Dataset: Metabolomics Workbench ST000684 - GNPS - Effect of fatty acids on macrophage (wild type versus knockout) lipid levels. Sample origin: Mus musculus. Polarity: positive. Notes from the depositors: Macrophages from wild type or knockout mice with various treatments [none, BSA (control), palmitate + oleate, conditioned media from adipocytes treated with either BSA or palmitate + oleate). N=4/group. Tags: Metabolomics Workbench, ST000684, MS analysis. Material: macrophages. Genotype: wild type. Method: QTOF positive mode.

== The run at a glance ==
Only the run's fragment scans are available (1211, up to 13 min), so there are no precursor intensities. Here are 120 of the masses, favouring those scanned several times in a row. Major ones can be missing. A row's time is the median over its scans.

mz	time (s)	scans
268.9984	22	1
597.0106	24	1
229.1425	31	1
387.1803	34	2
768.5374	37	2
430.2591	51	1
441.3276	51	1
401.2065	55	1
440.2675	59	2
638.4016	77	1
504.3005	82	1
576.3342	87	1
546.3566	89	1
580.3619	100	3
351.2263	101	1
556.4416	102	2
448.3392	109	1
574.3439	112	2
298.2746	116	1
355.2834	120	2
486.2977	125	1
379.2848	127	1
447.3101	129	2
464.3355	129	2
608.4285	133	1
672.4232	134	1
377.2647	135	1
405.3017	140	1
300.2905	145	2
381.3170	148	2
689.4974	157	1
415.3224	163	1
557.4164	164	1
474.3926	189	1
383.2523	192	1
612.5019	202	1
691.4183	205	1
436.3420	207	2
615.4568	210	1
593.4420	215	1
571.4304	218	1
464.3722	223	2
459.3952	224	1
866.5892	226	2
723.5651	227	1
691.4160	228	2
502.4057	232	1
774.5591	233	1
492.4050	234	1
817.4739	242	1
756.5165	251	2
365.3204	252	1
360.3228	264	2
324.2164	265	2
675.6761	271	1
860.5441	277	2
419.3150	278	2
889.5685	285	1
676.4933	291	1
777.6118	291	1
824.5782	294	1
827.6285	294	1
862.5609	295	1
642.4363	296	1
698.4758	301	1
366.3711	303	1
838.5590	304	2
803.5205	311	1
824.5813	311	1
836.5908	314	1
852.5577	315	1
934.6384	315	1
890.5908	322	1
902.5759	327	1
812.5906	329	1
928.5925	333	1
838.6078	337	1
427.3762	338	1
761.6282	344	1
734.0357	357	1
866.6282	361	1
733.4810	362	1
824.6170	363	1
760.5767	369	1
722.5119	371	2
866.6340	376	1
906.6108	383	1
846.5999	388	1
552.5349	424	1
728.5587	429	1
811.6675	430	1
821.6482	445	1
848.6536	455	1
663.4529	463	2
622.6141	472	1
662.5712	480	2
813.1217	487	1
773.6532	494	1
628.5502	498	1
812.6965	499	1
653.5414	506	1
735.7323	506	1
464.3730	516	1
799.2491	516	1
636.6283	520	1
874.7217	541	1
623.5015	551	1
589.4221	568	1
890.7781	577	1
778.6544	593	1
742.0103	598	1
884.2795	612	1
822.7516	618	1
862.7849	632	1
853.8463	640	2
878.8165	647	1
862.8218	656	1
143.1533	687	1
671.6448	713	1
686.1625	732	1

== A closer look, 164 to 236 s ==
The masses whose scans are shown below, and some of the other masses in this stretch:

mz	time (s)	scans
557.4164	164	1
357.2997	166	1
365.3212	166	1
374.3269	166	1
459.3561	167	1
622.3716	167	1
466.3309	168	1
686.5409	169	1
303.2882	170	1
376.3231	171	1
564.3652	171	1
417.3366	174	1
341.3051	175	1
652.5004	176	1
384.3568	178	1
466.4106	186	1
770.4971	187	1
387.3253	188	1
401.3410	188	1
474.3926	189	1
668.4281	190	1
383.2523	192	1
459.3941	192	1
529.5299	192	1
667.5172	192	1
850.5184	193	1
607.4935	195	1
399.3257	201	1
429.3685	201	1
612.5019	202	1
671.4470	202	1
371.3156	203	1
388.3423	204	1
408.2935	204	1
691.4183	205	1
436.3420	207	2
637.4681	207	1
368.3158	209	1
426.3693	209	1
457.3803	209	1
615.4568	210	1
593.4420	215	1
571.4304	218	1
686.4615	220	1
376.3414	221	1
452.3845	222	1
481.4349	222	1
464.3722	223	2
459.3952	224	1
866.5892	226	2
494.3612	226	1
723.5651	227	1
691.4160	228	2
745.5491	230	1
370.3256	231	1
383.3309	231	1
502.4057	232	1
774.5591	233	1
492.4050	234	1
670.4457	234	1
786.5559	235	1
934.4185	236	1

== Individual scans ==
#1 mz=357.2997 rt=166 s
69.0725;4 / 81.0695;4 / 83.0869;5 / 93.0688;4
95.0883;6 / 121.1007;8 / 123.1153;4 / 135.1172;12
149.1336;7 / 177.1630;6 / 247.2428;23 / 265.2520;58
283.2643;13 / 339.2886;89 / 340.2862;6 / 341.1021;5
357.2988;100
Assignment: Lipid MG 18:1 (C21H40O4, [M+H]+), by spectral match.
Fragment ions:
357.2988 C21H41O4+ precursor
339.2886 C21H39O3+ (H2O lost)
283.2643 C18H35O2+ (C3H6O2 lost)
265.2520 C18H33O+ (C3H8O3 lost)
247.2428 C18H31+
177.1630 C13H21+
135.1172 C10H15+
121.1007 C9H13+
93.0688 C7H9+
81.0695 C6H9+

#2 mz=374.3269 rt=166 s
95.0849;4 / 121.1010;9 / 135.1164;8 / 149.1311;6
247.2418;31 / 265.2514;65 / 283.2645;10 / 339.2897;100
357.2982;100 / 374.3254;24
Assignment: Comes out with scan 1, and the two masses fit one molecule, C21H40O4, as [M+H]+ there and [M+NH4]+ here. [M+NH4]+ of MG 18:1, C21H40O4. (p = 0.91).
Fragment ions:
374.3254 C21H44NO4+ precursor
357.2982 C21H41O4+ (NH3 lost)
339.2897 C21H39O3+ (H2O + NH3 lost)
283.2645 C18H35O2+ (C3H9NO2 lost)
265.2514 C18H33O+
247.2418 C18H31+
135.1164 C10H15+
121.1010 C9H13+
95.0849 C7H11+

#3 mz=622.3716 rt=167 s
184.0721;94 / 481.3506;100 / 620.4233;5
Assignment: Ion formula C30H57NO10P+; adduct and structure open. (p = 0.99).
Fragment ions:
481.3506 C28H49O6+
184.0721 C5H15NO4P+

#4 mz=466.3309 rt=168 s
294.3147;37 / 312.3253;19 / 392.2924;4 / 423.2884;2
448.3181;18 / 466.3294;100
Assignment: Likely formula C23H48NO6P ([M+H]+, ion C23H49NO6P+). (p = 0.98).
Fragment ions:
466.3294 C23H49NO6P+ precursor
448.3181 C23H47NO5P+ (H2O lost)
423.2884 C21H44O6P+ (C2H5N lost)
392.2924 C20H43NO4P+ (C3H6O2 lost)
312.3253 C20H42NO+
294.3147 C20H40N+

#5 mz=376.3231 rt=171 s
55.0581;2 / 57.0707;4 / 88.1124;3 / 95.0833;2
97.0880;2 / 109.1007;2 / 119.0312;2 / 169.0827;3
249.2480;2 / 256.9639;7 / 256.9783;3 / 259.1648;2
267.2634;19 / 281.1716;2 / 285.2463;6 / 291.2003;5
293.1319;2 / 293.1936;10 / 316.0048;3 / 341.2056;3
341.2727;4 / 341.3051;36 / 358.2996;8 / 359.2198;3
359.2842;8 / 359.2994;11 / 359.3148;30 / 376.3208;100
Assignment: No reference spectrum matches. No formula scored well. By mass alone: 109.1007 C8H13+, 88.1124 C5H14N+, 57.0707 C4H9+.

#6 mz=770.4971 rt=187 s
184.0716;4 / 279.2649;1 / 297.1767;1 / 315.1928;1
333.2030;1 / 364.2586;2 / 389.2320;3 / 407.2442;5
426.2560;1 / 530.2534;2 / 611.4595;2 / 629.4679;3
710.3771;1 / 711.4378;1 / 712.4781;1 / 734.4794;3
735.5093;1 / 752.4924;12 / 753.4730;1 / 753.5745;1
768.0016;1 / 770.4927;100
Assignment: Best ion formula, uncertain: C41H73NO10P+.

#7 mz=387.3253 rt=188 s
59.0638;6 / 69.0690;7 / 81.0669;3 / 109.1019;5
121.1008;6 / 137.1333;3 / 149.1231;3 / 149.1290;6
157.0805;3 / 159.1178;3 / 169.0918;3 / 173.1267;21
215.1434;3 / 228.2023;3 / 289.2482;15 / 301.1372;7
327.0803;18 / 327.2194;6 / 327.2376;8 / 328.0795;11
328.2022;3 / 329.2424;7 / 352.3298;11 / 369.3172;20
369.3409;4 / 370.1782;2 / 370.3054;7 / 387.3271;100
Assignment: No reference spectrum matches. No formula scored well. By mass alone: 137.1333 C10H17+, 121.1008 C9H13+, 109.1019 C8H13+, 69.0690 C5H9+.

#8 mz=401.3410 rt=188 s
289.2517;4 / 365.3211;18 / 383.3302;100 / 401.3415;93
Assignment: Ion formula C27H45O2+; adduct and structure open. (p = 1.00).
Fragment ions:
401.3415 C27H45O2+ precursor
383.3302 C27H43O+ (H2O lost)
365.3211 C27H41+ (2 H2O lost)
289.2517 C20H33O+

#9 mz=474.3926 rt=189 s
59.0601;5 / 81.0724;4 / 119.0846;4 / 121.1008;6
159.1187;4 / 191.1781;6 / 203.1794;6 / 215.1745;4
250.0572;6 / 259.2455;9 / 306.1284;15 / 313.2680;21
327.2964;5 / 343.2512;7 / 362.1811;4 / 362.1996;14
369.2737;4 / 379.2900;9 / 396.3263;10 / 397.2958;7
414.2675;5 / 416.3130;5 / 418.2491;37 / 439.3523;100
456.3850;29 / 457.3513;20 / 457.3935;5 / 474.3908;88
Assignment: Best ion formula, uncertain: C30H52NO3+.

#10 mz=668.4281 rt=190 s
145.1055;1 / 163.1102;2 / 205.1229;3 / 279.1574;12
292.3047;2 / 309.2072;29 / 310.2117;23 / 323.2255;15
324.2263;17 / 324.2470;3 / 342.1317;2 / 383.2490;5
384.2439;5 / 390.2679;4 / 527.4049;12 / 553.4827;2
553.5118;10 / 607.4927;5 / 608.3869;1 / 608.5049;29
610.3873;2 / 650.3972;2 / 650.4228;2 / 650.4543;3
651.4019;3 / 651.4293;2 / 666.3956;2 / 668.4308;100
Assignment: Lipid: PE 31:5 (C36H62NO8P, [M+H]+).
Fragment ions:
668.4308 C36H63NO8P+ precursor
651.4019 C36H60O8P+ (NH3 lost)
610.3873 C33H57NO7P+ (C3H6O lost)
384.2439 C21H37O4P+•
323.2255 C22H29NO+•
310.2117 C18H30O4+•
309.2072 C18H29O4+
279.1574 C16H23O4+
205.1229 C13H17O2+

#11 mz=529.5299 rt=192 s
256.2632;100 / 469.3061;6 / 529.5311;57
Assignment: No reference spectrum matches. Candidate ion formulas, none certain: C32H69N2O3+ 0.18.

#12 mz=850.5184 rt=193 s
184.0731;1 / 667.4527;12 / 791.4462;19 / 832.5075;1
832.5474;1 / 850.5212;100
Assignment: Likely formula C44H78NO11P ([M+Na]+, ion C44H78NNaO11P+). (p = 0.97).
Structure candidates for C44H78NO11P [M+Na]+, most likely first:
CCCCCC=CCC1C(=CC2OC2CCCC(=O)OC(COC(=O)CCCCCCCCCCCCCCC)COP(=O)([O-])OCC[N+](C)(C)C)C(=O)CC1O (0.25)
CCCCCC=CCC=CCCCCCCCC(=O)OCC(COP(=O)([O-])OCC[N+](C)(C)C)OC(=O)CC=CCC1C(O)CC(O)C1C=CC(O)CCCCC (0.07)
CCCCCC=CCC=CCCCCCCCC(=O)OC(COC(=O)CC=CCC1C(O)CC(O)C1C=CC(O)CCCCC)COP(=O)([O-])OCC[N+](C)(C)C (0.06)
none of these (0.62)
Fragment ions:
850.5212 C44H78NNaO11P+ precursor
832.5075 C44H76NNaO10P+ (H2O lost)
791.4462 C41H69NaO11P+ (C3H9N lost)

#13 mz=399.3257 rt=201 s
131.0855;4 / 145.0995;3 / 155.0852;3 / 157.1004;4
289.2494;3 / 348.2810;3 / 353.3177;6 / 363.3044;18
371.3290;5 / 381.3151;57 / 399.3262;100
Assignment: Ion formula C27H43O2+; adduct and structure open. (p = 0.99).
Structure candidates for C27H42O2 [M+H]+, most likely first:
CC(C)CCCC(C)C1CCC2C3=CC=C4CC(O)C5OC5C4(C)C3CCC21C (0.09)
C=C1C(=CC=C2CCCC3(C)C2CCC3C(C)CCCC(C)C)CC2(O)CC1O2 (0.04)
CC(C)CCCC(C)C1CC=C2C3=C(CCC21C)C1(C)CCC(O)CC1CC3=O (0.03)
none of these (0.84)
Fragment ions:
399.3262 C27H43O2+ precursor
381.3151 C27H41O+ (H2O lost)
371.3290 C26H43O+ (CO lost)
363.3044 C27H39+ (2 H2O lost)
353.3177 C26H41+ (CH2O2 lost)
157.1004 C12H13+
155.0852 C12H11+
131.0855 C10H11+

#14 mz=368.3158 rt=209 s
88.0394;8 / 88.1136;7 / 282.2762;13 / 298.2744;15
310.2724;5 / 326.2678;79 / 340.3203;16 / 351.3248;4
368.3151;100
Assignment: Ion formula C22H42NO3+; adduct and structure open. (p = 0.98).
Fragment ions:
368.3151 C22H42NO3+ precursor
340.3203 C21H42NO2+ (CO lost)
326.2678 C19H36NO3+ (C3H6 lost)
310.2724 C19H36NO2+ (C3H6O lost)
298.2744 C18H36NO2+ (C4H6O lost)
88.0394 C3H6NO2+

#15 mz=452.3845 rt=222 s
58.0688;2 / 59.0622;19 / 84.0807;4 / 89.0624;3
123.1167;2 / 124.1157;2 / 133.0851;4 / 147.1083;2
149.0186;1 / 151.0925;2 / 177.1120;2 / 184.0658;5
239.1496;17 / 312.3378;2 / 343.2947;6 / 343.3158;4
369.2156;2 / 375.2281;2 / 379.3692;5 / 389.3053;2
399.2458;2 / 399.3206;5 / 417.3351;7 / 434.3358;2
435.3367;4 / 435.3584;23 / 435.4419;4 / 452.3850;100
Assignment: Best ion formula, uncertain: C26H50N3O3+.

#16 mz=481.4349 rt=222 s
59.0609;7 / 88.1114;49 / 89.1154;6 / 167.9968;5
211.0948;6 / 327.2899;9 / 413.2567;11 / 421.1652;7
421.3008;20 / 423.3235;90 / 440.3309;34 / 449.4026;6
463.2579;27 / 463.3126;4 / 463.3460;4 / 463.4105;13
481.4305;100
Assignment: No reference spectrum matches. No formula scored well. By mass alone: 88.1114 C5H14N+, 59.0609 C2H7N2+.

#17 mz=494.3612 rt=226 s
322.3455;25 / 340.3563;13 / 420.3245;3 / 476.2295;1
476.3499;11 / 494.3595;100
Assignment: [M+H]+ of LPE O-20:1, C25H52NO6P. (p = 0.91).
Fragment ions:
494.3595 C25H53NO6P+ precursor
476.3499 C25H51NO5P+ (H2O lost)
420.3245 C22H47NO4P+ (C3H6O2 lost)
340.3563 C22H46NO+
322.3455 C22H44N+

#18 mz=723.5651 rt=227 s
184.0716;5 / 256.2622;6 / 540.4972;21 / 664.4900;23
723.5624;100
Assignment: Probably SM 33:0;O4, C38H79N2O8P, as [M+H]+. (p = 0.73).
Fragment ions:
723.5624 C38H80N2O8P+ precursor
664.4900 C35H71NO8P+ (C3H9N lost)
540.4972 C33H66NO4+
256.2622 C16H34NO+

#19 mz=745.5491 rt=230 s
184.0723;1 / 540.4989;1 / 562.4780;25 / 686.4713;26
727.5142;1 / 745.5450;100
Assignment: Elutes with scan 18, and the two masses fit one molecule, C38H79N2O8P, as [M+H]+ there and [M+Na]+ here. A weak lead: SM 33:0;O4, C38H79N2O8P, [M+Na]+. This ion alone may not settle the call. (p = 0.65).
Fragment ions:
745.5450 C38H79N2NaO8P+ precursor
686.4713 C35H70NNaO8P+ (C3H9N lost)
562.4780 C33H65NNaO4+
540.4989 C33H66NO4+

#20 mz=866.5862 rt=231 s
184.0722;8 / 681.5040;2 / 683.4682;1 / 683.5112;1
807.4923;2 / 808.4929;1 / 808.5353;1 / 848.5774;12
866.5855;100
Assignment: Best ion formula, uncertain: C48H85NO10P+. (p = 0.61).
Fragment ions:
866.5855 C48H85NO10P+ precursor
848.5774 C48H83NO9P+ (H2O lost)
184.0722 C5H15NO4P+

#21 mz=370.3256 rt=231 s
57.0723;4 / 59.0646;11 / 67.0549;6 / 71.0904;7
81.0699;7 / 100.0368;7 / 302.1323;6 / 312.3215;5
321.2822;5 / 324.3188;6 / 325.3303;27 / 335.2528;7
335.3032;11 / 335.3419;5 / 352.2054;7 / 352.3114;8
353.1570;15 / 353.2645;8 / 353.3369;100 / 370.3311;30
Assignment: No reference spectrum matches. No formula scored well. By mass alone: 81.0699 C6H9+, 67.0549 C5H7+.

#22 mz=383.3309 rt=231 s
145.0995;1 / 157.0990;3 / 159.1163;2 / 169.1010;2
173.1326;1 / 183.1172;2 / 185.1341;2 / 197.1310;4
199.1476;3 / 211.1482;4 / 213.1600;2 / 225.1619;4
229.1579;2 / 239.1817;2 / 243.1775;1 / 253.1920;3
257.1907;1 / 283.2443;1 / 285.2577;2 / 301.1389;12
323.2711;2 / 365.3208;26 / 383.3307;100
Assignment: Ion formula C27H43O+; adduct and structure open. (p = 1.00).
Structure candidates, most likely first:
CC(C)CCCC(C)C1CC=C2C3=C(CCC21C)C1(C)CCC(O)CC1=CC3 as [M+H]+ (0.14)
Cholesta-5,7-diene-1,3-diol, CC(C)CCCC(C)C1CCC2C3=CC=C4CC(O)CC(O)C4(C)C3CCC21C as [M+H-H2O]+ (0.04)
7alpha,12alpha-dihydroxy-5beta-cholestan-3-one, CC(C)CCCC(C)C1CCC2C3C(O)CC4CC(=O)CCC4(C)C3CC(O)C12C as [M+H-2H2O]+ (0.03)
none of these (0.79)
Fragment ions:
383.3307 C27H43O+ precursor
365.3208 C27H41+ (H2O lost)
323.2711 C24H35+ (C3H8O lost)
285.2577 C21H33+ (C6H10O lost)
257.1907 C18H25O+
229.1579 C16H21O+
211.1482 C16H19+
199.1476 C15H19+
197.1310 C15H17+
183.1172 C14H15+
173.1326 C13H17+
169.1010 C13H13+
159.1163 C12H15+

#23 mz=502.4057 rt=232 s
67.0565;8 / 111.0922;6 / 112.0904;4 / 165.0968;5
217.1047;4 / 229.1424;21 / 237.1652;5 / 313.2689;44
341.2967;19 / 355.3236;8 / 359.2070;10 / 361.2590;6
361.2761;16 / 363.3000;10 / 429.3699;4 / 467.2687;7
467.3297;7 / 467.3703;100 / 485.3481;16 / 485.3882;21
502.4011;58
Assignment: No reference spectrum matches. No formula scored well. Mass differences fit H2O + NH3 to 467.3703. By mass alone: 111.0922 C6H11N2+.

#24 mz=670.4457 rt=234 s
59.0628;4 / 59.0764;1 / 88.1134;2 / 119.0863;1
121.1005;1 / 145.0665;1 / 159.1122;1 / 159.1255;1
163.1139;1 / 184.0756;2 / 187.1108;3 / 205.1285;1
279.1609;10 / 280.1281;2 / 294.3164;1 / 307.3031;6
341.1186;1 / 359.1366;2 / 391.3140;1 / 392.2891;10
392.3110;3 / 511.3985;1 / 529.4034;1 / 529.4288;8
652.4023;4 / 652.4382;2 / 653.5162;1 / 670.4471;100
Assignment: The ion is best explained as C36H65NO8P+.
Fragment ions:
670.4471 C36H65NO8P+ precursor
294.3164 C20H40N+
187.1108 C13H15O+
184.0756 C12H10NO+
121.1005 C9H13+
119.0863 C9H11+

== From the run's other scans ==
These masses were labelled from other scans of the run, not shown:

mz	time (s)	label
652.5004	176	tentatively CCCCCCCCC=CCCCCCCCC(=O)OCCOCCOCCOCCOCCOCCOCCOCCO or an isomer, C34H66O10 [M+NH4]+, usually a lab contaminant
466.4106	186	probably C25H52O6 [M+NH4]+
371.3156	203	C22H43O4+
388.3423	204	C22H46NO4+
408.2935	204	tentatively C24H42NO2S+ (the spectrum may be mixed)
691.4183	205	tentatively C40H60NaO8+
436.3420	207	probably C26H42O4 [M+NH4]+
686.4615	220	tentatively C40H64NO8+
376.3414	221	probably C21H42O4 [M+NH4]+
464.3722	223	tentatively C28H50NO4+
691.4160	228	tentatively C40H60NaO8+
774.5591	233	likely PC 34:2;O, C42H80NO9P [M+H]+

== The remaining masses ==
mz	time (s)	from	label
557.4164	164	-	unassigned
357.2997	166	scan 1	putatively MG 18:1, C21H40O4 [M+H]+
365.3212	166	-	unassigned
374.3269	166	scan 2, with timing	probably [M+NH4]+ of the molecule that gives 357.2997 (putatively MG 18:1)
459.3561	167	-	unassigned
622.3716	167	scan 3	C30H57NO10P+
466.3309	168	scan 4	probably C23H48NO6P [M+H]+
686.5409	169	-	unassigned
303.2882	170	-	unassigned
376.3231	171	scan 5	unassigned
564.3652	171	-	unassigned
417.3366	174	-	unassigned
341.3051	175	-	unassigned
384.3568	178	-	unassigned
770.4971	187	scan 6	tentatively C41H73NO10P+
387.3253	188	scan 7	unassigned
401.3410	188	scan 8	C27H45O2+
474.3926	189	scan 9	tentatively C30H52NO3+
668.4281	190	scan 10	PE 31:5, C36H62NO8P [M+H]+
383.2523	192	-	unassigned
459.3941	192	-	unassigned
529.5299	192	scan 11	unassigned
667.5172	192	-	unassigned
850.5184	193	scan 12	probably C44H78NO11P [M+Na]+
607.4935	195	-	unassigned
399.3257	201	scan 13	C27H43O2+
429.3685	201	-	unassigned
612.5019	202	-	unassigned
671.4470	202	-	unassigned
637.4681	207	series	probably an ethoxylated polymer, one of a series with steps of C2H4O
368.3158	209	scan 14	C22H42NO3+
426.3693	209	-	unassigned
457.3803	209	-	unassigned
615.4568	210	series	probably an ethoxylated polymer, one of a series with steps of C2H4O
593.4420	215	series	probably an ethoxylated polymer, one of a series with steps of C2H4O
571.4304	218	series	probably an ethoxylated polymer, one of a series with steps of C2H4O
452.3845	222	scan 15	tentatively C26H50N3O3+
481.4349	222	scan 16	unassigned
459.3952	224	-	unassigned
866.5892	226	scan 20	tentatively C48H85NO10P+
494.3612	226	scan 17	LPE O-20:1, C25H52NO6P [M+H]+
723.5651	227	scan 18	likely SM 33:0;O4, C38H79N2O8P [M+H]+
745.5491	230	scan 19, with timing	probably [M+Na]+ of the molecule that gives 723.5651 (likely SM 33:0;O4)
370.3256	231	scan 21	unassigned
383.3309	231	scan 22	C27H43O+
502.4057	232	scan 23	unassigned
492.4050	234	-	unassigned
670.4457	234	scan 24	C36H65NO8P+
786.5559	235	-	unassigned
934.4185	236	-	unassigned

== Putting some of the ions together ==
- At 166 s, 2 masses probably come from one molecule, putatively MG 18:1 (C21H40O4): 357.2997 [M+H]+ and 374.3269 [M+NH4]+.
- At 227 s, 2 masses probably come from one molecule, likely SM 33:0;O4 (C38H79N2O8P): 723.5651 [M+H]+ and 745.5491 [M+Na]+.